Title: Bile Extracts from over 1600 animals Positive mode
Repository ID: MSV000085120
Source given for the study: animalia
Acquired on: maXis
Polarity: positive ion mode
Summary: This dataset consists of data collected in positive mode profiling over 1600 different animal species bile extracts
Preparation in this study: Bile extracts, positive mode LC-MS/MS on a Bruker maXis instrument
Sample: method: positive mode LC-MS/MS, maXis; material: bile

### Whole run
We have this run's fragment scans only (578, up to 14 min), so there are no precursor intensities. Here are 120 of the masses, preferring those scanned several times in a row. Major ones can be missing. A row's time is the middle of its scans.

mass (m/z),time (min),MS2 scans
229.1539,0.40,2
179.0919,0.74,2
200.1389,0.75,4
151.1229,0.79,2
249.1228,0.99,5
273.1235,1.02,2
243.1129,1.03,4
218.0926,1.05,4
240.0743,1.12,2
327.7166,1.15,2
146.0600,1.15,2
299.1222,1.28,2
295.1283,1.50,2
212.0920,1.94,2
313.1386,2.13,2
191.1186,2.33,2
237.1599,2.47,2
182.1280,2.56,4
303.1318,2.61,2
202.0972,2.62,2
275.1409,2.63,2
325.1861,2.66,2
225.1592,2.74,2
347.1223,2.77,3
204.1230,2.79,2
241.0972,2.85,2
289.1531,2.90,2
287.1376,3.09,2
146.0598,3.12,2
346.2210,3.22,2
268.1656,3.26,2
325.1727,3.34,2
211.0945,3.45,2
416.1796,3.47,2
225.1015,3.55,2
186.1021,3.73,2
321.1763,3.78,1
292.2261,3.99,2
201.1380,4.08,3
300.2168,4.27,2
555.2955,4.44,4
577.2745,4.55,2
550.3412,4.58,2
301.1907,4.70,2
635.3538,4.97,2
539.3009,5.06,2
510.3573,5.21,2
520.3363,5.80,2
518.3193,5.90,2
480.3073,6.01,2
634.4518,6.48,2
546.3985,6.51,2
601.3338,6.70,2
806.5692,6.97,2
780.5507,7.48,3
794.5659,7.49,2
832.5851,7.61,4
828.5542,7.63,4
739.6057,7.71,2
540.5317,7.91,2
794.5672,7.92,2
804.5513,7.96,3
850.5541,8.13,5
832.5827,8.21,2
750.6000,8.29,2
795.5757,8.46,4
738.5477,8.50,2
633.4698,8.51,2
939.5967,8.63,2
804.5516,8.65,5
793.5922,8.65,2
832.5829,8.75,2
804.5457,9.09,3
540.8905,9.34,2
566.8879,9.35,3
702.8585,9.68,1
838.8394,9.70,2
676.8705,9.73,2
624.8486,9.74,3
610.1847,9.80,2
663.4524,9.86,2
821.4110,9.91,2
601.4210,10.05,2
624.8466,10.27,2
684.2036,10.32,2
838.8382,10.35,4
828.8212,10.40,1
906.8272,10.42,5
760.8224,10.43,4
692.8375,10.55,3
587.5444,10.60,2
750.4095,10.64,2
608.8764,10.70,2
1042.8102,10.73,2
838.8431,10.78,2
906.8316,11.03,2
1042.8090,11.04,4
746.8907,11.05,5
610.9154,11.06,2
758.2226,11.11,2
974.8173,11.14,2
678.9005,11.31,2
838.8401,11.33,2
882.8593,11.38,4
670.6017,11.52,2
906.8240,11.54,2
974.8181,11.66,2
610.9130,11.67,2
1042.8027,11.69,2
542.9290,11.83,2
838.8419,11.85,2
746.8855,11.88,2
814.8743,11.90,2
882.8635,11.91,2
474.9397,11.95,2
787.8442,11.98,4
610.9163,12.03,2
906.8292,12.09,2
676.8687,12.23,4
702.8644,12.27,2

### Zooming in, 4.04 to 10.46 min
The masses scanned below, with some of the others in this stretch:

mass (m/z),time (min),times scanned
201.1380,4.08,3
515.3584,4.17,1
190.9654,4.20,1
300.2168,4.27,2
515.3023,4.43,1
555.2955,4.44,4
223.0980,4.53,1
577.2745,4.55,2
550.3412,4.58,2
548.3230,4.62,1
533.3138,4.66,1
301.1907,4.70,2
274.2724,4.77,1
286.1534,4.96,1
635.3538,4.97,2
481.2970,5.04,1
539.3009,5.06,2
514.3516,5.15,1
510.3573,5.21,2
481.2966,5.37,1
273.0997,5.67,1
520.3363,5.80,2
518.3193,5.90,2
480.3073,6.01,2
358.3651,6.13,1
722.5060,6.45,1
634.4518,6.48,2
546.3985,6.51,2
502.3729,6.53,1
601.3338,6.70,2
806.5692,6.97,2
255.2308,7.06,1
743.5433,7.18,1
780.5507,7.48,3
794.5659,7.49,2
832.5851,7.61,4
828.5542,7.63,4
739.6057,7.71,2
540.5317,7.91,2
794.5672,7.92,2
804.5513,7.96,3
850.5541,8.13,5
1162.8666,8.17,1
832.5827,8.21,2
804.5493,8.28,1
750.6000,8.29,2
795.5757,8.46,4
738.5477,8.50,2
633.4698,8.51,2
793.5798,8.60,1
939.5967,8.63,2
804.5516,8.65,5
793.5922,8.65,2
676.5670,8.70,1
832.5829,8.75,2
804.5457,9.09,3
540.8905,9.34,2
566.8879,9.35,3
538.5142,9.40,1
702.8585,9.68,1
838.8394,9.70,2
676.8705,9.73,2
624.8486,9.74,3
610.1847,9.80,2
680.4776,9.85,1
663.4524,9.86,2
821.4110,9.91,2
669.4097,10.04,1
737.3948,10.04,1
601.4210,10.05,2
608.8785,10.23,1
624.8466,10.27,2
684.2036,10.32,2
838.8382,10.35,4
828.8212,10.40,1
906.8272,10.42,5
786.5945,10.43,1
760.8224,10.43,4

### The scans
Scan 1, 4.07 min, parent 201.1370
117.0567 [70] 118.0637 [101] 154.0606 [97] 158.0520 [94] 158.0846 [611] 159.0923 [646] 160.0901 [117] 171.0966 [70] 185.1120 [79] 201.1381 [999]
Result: Ion formula probably C13H17N2+.

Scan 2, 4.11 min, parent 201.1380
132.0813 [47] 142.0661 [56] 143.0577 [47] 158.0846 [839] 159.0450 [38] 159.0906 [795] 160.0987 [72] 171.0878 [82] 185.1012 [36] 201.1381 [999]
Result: Ion formula probably C13H17N2+. This spectrum alone may not be enough to confirm it.

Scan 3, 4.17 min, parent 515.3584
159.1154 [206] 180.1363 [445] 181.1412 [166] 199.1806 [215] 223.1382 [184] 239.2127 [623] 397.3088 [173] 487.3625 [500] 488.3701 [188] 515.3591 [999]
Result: Precursor loses CO to 487.3625. No formula scored well. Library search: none.

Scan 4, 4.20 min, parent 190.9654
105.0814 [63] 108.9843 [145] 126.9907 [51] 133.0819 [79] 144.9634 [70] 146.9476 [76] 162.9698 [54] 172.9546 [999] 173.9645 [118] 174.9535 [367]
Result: C7H5Cl2O2+; most likely C7H4Cl2O2 as [M+H]+. No structure assigned.
Fragment ions:
  m/z 162.9698 C6H5Cl2O+ loss of CO
  m/z 172.9546 C7H3Cl2O+ loss of H2O
Ranked candidates for C7H4Cl2O2 [M+H]+:
  45% 2,4-Dichlorobenzoic acid, O=C(O)c1ccc(Cl)cc1Cl
  5% 2,6-dichlorobenzoic acid, O=C(O)c1c(Cl)cccc1Cl
  5% 2,5-dichlorobenzoic acid, O=C(O)c1cc(Cl)ccc1Cl
  45% not listed

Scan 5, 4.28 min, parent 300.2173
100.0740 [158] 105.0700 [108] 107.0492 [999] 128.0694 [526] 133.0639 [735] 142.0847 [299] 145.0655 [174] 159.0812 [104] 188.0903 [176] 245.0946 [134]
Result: C16H30NO4+; most likely C16H29NO4 as [M+H]+. No structure assigned. A better scan would help confirm this.
Fragment ions:
  m/z 100.0740 C5H10NO+
  m/z 105.0700 C8H9+
  m/z 107.0492 C7H7O+
  m/z 128.0694 C6H10NO2+
  m/z 133.0639 C9H9O+
  m/z 142.0847 C7H12NO2+
  m/z 145.0655 C10H9O+
  m/z 188.0903 C8H14NO4+
Ranked candidates for C16H29NO4 [M+H]+:
  20% 4-(2-ethylhexoxy)-4-oxo-2-pyrrolidin-1-ylbutanoic acid, CCCCC(CC)COC(=O)CC(C(=O)O)N1CCCC1
  7% CCCCC(CC)COC(=O)CCN1CCCC1C(=O)O (in silico)
  73% not listed

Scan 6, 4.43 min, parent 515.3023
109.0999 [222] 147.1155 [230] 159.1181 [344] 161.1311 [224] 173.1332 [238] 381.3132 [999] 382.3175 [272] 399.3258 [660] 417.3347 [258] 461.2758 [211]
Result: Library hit: CC(CCCC(C)(O)COS(=O)(=O)O)C1CCC2C3C(O)CC4CC(O)CCC4(C)C3CC(O)C12C; C27H48O8S; [M+H-H2O]+. Stereochemistry is not determined.
Fragment ions:
  m/z 109.0999 C8H13+
  m/z 147.1155 C11H15+
  m/z 159.1181 C9H19S+
  m/z 161.1311 C12H17+
  m/z 173.1332 C10H21S+
  m/z 381.3132 C24H45OS+
  m/z 399.3258 C24H47O2S+
  m/z 417.3347 C27H45O3+ loss of H2O4S

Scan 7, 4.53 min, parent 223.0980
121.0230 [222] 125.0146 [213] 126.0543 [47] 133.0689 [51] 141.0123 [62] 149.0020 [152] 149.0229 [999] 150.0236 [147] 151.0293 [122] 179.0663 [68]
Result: C12H15O4+; most likely C12H14O4 as [M+H]+. No structure assigned.
Fragment ions:
  m/z 149.0229 C8H5O3+ loss of C4H10O
Ranked candidates for C12H14O4 [M+H]+:
  23% Diethyl phthalate, CCOC(=O)c1ccccc1C(=O)OCC
  77% not listed

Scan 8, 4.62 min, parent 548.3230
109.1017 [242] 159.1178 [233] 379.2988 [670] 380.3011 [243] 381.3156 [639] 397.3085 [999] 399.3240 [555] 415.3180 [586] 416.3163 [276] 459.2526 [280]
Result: Ion formula probably C27H50NO8S+.
Fragment ions:
  m/z 109.1017 C8H13+
  m/z 159.1178 C9H19S+
  m/z 379.2988 C24H43OS+
  m/z 381.3156 C24H45OS+
  m/z 397.3085 C24H45O2S+
  m/z 399.3240 C24H47O2S+
  m/z 415.3180 C24H47O3S+
  m/z 459.2526 C27H39O4S+

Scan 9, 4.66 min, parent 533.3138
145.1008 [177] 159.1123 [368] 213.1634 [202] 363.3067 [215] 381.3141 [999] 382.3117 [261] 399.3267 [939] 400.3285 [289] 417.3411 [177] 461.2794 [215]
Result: [M+H]+ of C27H48O8S: CC(CCCC(C)(O)COS(=O)(=O)O)C1CCC2C3C(O)CC4CC(O)CCC4(C)C3CC(O)C12C, or an isomer much like it. Likely class: Steroids and steroid derivatives.
Fragment ions:
  m/z 145.1008 C11H13+
  m/z 213.1634 C16H21+
  m/z 381.3141 C24H45OS+
  m/z 399.3267 C24H47O2S+
  m/z 417.3411 C24H49O3S+

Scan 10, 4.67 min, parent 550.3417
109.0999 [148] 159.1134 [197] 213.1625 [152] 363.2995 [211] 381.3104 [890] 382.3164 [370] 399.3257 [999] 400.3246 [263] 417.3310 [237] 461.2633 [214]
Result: Elutes with scan 9, and the two masses fit one molecule, C27H48O8S, as [M+H]+ there and [M+NH4]+ here. That would make the ion C27H52NO8S+.

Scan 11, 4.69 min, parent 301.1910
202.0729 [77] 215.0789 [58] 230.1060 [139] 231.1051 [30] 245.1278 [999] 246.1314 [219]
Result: C18H25N2O2+; most likely C18H24N2O2 as [M+H]+. No structure assigned.
Fragment ions:
  m/z 215.0789 C12H11N2O2+ loss of C6H14
  m/z 245.1278 C14H17N2O2+ loss of C4H8

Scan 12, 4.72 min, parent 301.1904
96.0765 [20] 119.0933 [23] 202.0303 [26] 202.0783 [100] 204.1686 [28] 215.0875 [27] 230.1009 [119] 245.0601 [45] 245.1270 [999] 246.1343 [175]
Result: Precursor loses C4H8 to 245.1270. Formula candidates: C18H25N2O2+, score 0.20. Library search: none.

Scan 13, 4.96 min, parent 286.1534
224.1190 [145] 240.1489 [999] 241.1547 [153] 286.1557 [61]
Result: C16H20N3O2+; most likely C16H19N3O2 as [M+H]+. No structure assigned.
Fragment ions:
  m/z 240.1489 C15H18N3+ loss of CH2O2
  m/z 286.1557 precursor

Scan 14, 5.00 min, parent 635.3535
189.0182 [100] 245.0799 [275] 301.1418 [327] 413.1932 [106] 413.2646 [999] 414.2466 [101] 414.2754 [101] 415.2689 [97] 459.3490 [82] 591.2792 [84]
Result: Ion formula probably C33H54NaO10+. What was isolated is the M+2 isotope of that ion.

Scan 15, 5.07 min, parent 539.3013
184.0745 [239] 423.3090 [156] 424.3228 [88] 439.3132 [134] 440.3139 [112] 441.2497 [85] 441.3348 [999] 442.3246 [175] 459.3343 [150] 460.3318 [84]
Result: C27H48NaO7S+; most likely C27H48O7S as [M+Na]+. No structure assigned. A better scan would help confirm this.
Fragment ions:
  m/z 441.3348 C27H46NaO3+ loss of H2O4S
Ranked candidates for C27H48O7S [M+Na]+:
  6% CC(CO)CCCC(C)C1CCC2C3C(O)CC4C(O)C(OS(=O)(=O)O)CCC4(C)C3CCC12C
  6% CC(C)C(CCC(C)C1CC(O)C2C3CC(O)C4CC(O)CCC4(C)C3CCC12C)OS(=O)(=O)O
  88% not listed

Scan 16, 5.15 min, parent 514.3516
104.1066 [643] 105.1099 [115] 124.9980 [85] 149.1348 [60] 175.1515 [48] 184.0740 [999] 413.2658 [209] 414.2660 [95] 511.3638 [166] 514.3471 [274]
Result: Ion formula probably C24H53NO8P+. Another ion of the same compound would help confirm this.
Fragment ions:
  m/z 104.1066 C5H14NO+
  m/z 124.9980 C2H6O4P+
  m/z 413.2658 C19H42O7P+
  m/z 514.3471 precursor

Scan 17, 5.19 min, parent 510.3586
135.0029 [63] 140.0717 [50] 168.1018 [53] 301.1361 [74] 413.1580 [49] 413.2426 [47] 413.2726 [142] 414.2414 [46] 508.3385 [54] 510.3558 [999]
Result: Ion formula probably C29H50NO6+. What was isolated is the M+2 isotope of that ion.

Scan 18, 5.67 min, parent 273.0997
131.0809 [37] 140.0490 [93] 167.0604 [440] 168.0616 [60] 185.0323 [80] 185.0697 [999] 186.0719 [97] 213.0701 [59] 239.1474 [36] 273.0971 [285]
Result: Tentatively phenyl(9H-pyrido[3,4-b]indol-1-yl)methanone, O=C(c1ccccc1)c1nccc2c1[nH]c1ccccc12 (C18H12N2O, [M+H]+).
Fragment ions:
  m/z 140.0490 C10H6N+
  m/z 167.0604 C11H7N2+
  m/z 185.0697 C11H9N2O+ loss of C7H4
  m/z 213.0701 C17H9+ loss of CH4N2O
Ranked candidates for C18H12N2O [M+H]+:
  69% phenyl(9H-pyrido[3,4-b]indol-1-yl)methanone, O=C(c1ccccc1)c1nccc2c1[nH]c1ccccc12
  31% not listed

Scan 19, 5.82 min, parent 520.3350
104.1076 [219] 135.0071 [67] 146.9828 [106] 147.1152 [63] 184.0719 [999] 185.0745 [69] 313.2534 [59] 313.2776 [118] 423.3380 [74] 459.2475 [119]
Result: A weak lead: LPC 18:2, C26H50NO7P, [M+H]+.
Fragment ions:
  m/z 104.1076 C5H14NO+
  m/z 146.9828 C4H4O4P+
  m/z 147.1152 C11H15+
  m/z 184.0719 C5H15NO4P+

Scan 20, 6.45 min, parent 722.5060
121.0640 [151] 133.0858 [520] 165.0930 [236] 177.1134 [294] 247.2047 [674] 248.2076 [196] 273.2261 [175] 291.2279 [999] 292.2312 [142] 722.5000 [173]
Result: The ion is C37H72NO12+.
Fragment ions:
  m/z 121.0640 C8H9O+
  m/z 133.0858 C6H13O3+
  m/z 247.2047 C17H27O+
  m/z 291.2279 C19H31O2+
  m/z 722.5000 precursor

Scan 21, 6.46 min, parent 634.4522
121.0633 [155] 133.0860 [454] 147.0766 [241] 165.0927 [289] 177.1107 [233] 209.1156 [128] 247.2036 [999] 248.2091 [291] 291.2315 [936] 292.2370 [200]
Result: Tentatively Nonoxynol-9, CCCCCCCCCc1ccc(OCCOCCOCCOCCOCCOCCOCCOCCOCCO)cc1 (C33H60O10, [M+NH4]+). Likely class: Phenol ethers.
Fragment ions:
  m/z 121.0633 C8H9O+
  m/z 133.0860 C6H13O3+
  m/z 177.1107 C8H17O4+
  m/z 209.1156 C12H17O3+
  m/z 247.2036 C17H27O+
  m/z 291.2315 C19H31O2+
Ranked candidates for C33H60O10 [M+NH4]+:
  51% Nonoxynol-9, CCCCCCCCCc1ccc(OCCOCCOCCOCCOCCOCCOCCOCCOCCO)cc1
  7% CCC(C)CCC(CC)c1ccc(OCCOCCOCCOCCOCCOCCOCCOCCOCCO)cc1
  6% CCC(C)CC(C)(CC)c1ccc(OCCOCCOCCOCCOCCOCCOCCOCCOCCO)cc1
  5% CCCCCCC(C)(C)c1ccc(OCCOCCOCCOCCOCCOCCOCCOCCOCCO)cc1
  31% not listed

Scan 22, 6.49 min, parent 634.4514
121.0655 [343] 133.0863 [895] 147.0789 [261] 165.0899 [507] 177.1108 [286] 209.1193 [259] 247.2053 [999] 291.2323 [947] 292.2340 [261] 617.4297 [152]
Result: The ion is C33H64NO10+.
Fragment ions:
  m/z 121.0655 C8H9O+
  m/z 133.0863 C6H13O3+
  m/z 147.0789 C10H11O+
  m/z 165.0899 C10H13O2+
  m/z 177.1108 C8H17O4+
  m/z 247.2053 C17H27O+
  m/z 291.2323 C19H31O2+

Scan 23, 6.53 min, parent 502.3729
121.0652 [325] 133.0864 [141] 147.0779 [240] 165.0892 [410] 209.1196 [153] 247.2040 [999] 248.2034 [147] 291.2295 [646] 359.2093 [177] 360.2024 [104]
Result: C27H52NO7+; most likely C27H48O7 as [M+NH4]+. No structure assigned. Likely class: Benzene and substituted derivatives.
Fragment ions:
  m/z 121.0652 C8H9O+
  m/z 165.0892 C10H13O2+
  m/z 247.2040 C17H27O+
  m/z 360.2024 C17H30NO7+
Ranked candidates for C27H48O7 [M+NH4]+:
  24% CCCCCCC(C)(C)c1ccc(OCCOCCOCCOCCOCCOCCO)cc1
  22% CCCCCCCCCc1ccc(OCCOCCOCCOCCOCCOCCO)cc1
  4% CCCCCCCCCc1ccccc1OCCOCCOCCOCCOCCOCCO
  50% not listed

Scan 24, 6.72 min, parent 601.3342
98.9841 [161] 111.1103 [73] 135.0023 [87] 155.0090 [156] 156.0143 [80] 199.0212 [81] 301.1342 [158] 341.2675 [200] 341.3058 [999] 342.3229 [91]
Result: A weak lead: LPI 18:0, C27H53O12P, [M+H]+.
Fragment ions:
  m/z 98.9841 H4O4P+
  m/z 155.0090 C3H8O5P+
  m/z 199.0212 C8H7O6+
  m/z 341.2675 C20H37O4+
  m/z 341.3058 C21H41O3+

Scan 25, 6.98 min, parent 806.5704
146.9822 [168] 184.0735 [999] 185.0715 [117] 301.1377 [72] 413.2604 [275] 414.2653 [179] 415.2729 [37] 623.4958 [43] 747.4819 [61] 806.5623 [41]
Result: C46H81NO8P+; most likely C46H80NO8P as [M+H]+. No structure assigned.
Fragment ions:
  m/z 146.9822 C4H4O4P+
  m/z 301.1377 C11H26O7P+
  m/z 806.5623 precursor

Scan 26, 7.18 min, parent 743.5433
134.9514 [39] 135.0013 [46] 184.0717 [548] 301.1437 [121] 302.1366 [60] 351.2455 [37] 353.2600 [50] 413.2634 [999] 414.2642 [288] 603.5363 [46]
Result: Ion formula probably C41H77NO8P+. What was isolated is the M+1 isotope of that ion.

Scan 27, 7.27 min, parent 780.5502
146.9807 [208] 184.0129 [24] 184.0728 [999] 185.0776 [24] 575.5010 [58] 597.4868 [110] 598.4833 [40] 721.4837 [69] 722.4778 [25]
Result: Ion formula probably C42H80NNaO8P+.
Fragment ions:
  m/z 146.9807 C2H5NaO4P+

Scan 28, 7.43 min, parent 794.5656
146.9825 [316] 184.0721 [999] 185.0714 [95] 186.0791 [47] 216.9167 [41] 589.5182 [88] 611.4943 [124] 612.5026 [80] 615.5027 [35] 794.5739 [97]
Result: C45H81NO8P+; most likely C45H80NO8P as [M+H]+. No structure assigned. Likely class: Glycerophospholipids. A better scan would help confirm this.
Fragment ions:
  m/z 146.9825 C4H4O4P+
  m/z 184.0721 C5H15NO4P+
  m/z 589.5182 C38H69O4+
  m/z 612.5026 C36H71NO4P+
  m/z 794.5739 precursor

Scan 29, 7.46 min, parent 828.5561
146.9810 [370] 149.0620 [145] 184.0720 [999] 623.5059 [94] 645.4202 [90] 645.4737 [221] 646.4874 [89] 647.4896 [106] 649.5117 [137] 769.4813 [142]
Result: The ion is C46H80NNaO8P+. Likely class: Glycerophospholipids. A better scan would help confirm this.
Fragment ions:
  m/z 146.9810 C2H5NaO4P+

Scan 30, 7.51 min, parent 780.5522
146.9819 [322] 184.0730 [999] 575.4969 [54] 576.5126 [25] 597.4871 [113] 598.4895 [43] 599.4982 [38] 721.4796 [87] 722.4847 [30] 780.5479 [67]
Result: Ion formula probably C42H80NNaO8P+.
Fragment ions:
  m/z 721.4796 C39H71NaO8P+ loss of C3H9N

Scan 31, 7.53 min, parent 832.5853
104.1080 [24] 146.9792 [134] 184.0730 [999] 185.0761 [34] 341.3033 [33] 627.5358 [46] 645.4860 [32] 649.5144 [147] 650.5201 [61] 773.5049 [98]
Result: Ion formula probably C46H84NNaO8P+.
Fragment ions:
  m/z 773.5049 C43H75NaO8P+ loss of C3H9N

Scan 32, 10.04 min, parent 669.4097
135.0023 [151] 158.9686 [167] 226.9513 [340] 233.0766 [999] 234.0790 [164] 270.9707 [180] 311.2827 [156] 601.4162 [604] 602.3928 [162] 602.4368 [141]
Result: No formula scored well. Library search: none.

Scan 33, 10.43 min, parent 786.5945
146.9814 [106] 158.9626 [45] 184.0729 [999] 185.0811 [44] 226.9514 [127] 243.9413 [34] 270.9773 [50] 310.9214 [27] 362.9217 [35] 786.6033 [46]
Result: The ion is C44H85NO8P+.
Fragment ions:
  m/z 185.0811 C9H13O4+
  m/z 786.6033 precursor

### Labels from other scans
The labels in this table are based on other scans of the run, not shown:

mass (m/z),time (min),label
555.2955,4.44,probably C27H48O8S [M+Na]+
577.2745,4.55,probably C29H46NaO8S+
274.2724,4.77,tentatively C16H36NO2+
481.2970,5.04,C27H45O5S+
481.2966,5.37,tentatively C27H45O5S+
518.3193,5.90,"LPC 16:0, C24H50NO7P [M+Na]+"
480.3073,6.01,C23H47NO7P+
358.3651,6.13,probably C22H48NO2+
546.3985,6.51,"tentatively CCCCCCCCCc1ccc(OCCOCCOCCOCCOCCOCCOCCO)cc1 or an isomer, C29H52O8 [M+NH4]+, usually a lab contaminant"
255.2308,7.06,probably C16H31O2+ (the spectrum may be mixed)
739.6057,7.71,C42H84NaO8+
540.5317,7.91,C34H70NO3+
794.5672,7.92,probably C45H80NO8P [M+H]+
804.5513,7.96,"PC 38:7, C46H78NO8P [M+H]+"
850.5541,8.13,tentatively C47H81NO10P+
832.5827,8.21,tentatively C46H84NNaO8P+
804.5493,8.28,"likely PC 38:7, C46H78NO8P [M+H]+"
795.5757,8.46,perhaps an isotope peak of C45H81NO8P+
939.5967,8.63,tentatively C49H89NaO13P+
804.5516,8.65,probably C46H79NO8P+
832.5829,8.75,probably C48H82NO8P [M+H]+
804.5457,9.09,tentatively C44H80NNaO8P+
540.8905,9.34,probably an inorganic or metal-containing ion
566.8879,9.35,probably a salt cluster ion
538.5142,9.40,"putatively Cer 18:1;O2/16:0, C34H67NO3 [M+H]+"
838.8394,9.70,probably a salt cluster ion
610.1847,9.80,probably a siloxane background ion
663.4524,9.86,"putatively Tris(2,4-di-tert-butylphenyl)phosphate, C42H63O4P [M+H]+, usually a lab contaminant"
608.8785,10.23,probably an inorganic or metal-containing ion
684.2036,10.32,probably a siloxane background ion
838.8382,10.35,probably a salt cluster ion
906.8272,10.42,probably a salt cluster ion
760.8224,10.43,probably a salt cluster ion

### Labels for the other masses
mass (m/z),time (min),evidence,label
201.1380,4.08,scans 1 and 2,tentatively C13H17N2+
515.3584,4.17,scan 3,unknown
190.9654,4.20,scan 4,probably C7H4Cl2O2 [M+H]+
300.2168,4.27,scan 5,probably C16H29NO4 [M+H]+
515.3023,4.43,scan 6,"putatively CC(CCCC(C)(O)COS(=O)(=O)O)C1CCC2C3C(O)CC4CC(O)CCC4(C)C3CC(O)C12C, C27H48O8S [M+H-H2O]+"
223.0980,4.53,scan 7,probably C12H14O4 [M+H]+
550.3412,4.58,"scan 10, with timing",probably [M+NH4]+ of the molecule that gives 533.3138 (C27H48O8S)
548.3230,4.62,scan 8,tentatively C27H50NO8S+
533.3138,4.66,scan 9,"CC(CCCC(C)(O)COS(=O)(=O)O)C1CCC2C3C(O)CC4CC(O)CCC4(C)C3CC(O)C12C or an isomer, C27H48O8S [M+H]+"
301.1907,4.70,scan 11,probably C18H24N2O2 [M+H]+
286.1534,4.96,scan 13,probably C16H19N3O2 [M+H]+
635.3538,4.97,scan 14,perhaps an isotope peak of C33H54NaO10+
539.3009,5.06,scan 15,probably C27H48O7S [M+Na]+
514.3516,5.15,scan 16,tentatively C24H53NO8P+
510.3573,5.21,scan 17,perhaps an isotope peak of C29H50NO6+
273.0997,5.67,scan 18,"tentatively phenyl(9H-pyrido[3,4-b]indol-1-yl)methanone, C18H12N2O [M+H]+"
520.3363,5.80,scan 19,"tentatively LPC 18:2, C26H50NO7P [M+H]+"
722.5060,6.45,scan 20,"C37H72NO12+, in a PEG-type series, so probably a contaminant"
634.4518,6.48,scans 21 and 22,"tentatively Nonoxynol-9, C33H60O10 [M+NH4]+, usually a lab contaminant"
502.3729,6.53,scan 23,"probably C27H48O7 [M+NH4]+, in a PEG-type series, so probably a contaminant"
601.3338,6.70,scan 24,"tentatively LPI 18:0, C27H53O12P [M+H]+"
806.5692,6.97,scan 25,probably C46H80NO8P [M+H]+
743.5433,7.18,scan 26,perhaps an isotope peak of C41H77NO8P+
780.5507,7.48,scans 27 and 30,tentatively C42H80NNaO8P+
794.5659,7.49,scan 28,probably C45H80NO8P [M+H]+
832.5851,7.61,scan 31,tentatively C46H84NNaO8P+
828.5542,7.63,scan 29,probably C46H80NNaO8P+
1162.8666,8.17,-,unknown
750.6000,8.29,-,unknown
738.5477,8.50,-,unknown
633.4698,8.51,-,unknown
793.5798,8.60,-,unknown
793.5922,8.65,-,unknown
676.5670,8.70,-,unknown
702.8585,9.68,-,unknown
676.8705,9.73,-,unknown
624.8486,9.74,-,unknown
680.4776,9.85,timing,"probably [M+NH4]+ of the molecule that gives 663.4524 (putatively Tris(2,4-di-tert-butylphenyl)phosphate), usually a lab contaminant"
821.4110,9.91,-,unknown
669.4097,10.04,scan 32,unknown
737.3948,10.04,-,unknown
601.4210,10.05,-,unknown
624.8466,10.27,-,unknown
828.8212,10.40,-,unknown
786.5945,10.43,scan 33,C44H85NO8P+

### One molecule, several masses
- At 4.66 min, 2 masses probably come from one molecule, CC(CCCC(C)(O)COS(=O)(=O)O)C1CCC2C3C(O)CC4CC(O)CCC4(C)C3CC(O)C12C or an isomer (C27H48O8S): 533.3138 [M+H]+ and 550.3412 [M+NH4]+.
- At 9.86 min, 2 masses probably come from one molecule, putatively Tris(2,4-di-tert-butylphenyl)phosphate (C42H63O4P), usually a lab contaminant: 663.4524 [M+H]+ and 680.4776 [M+NH4]+.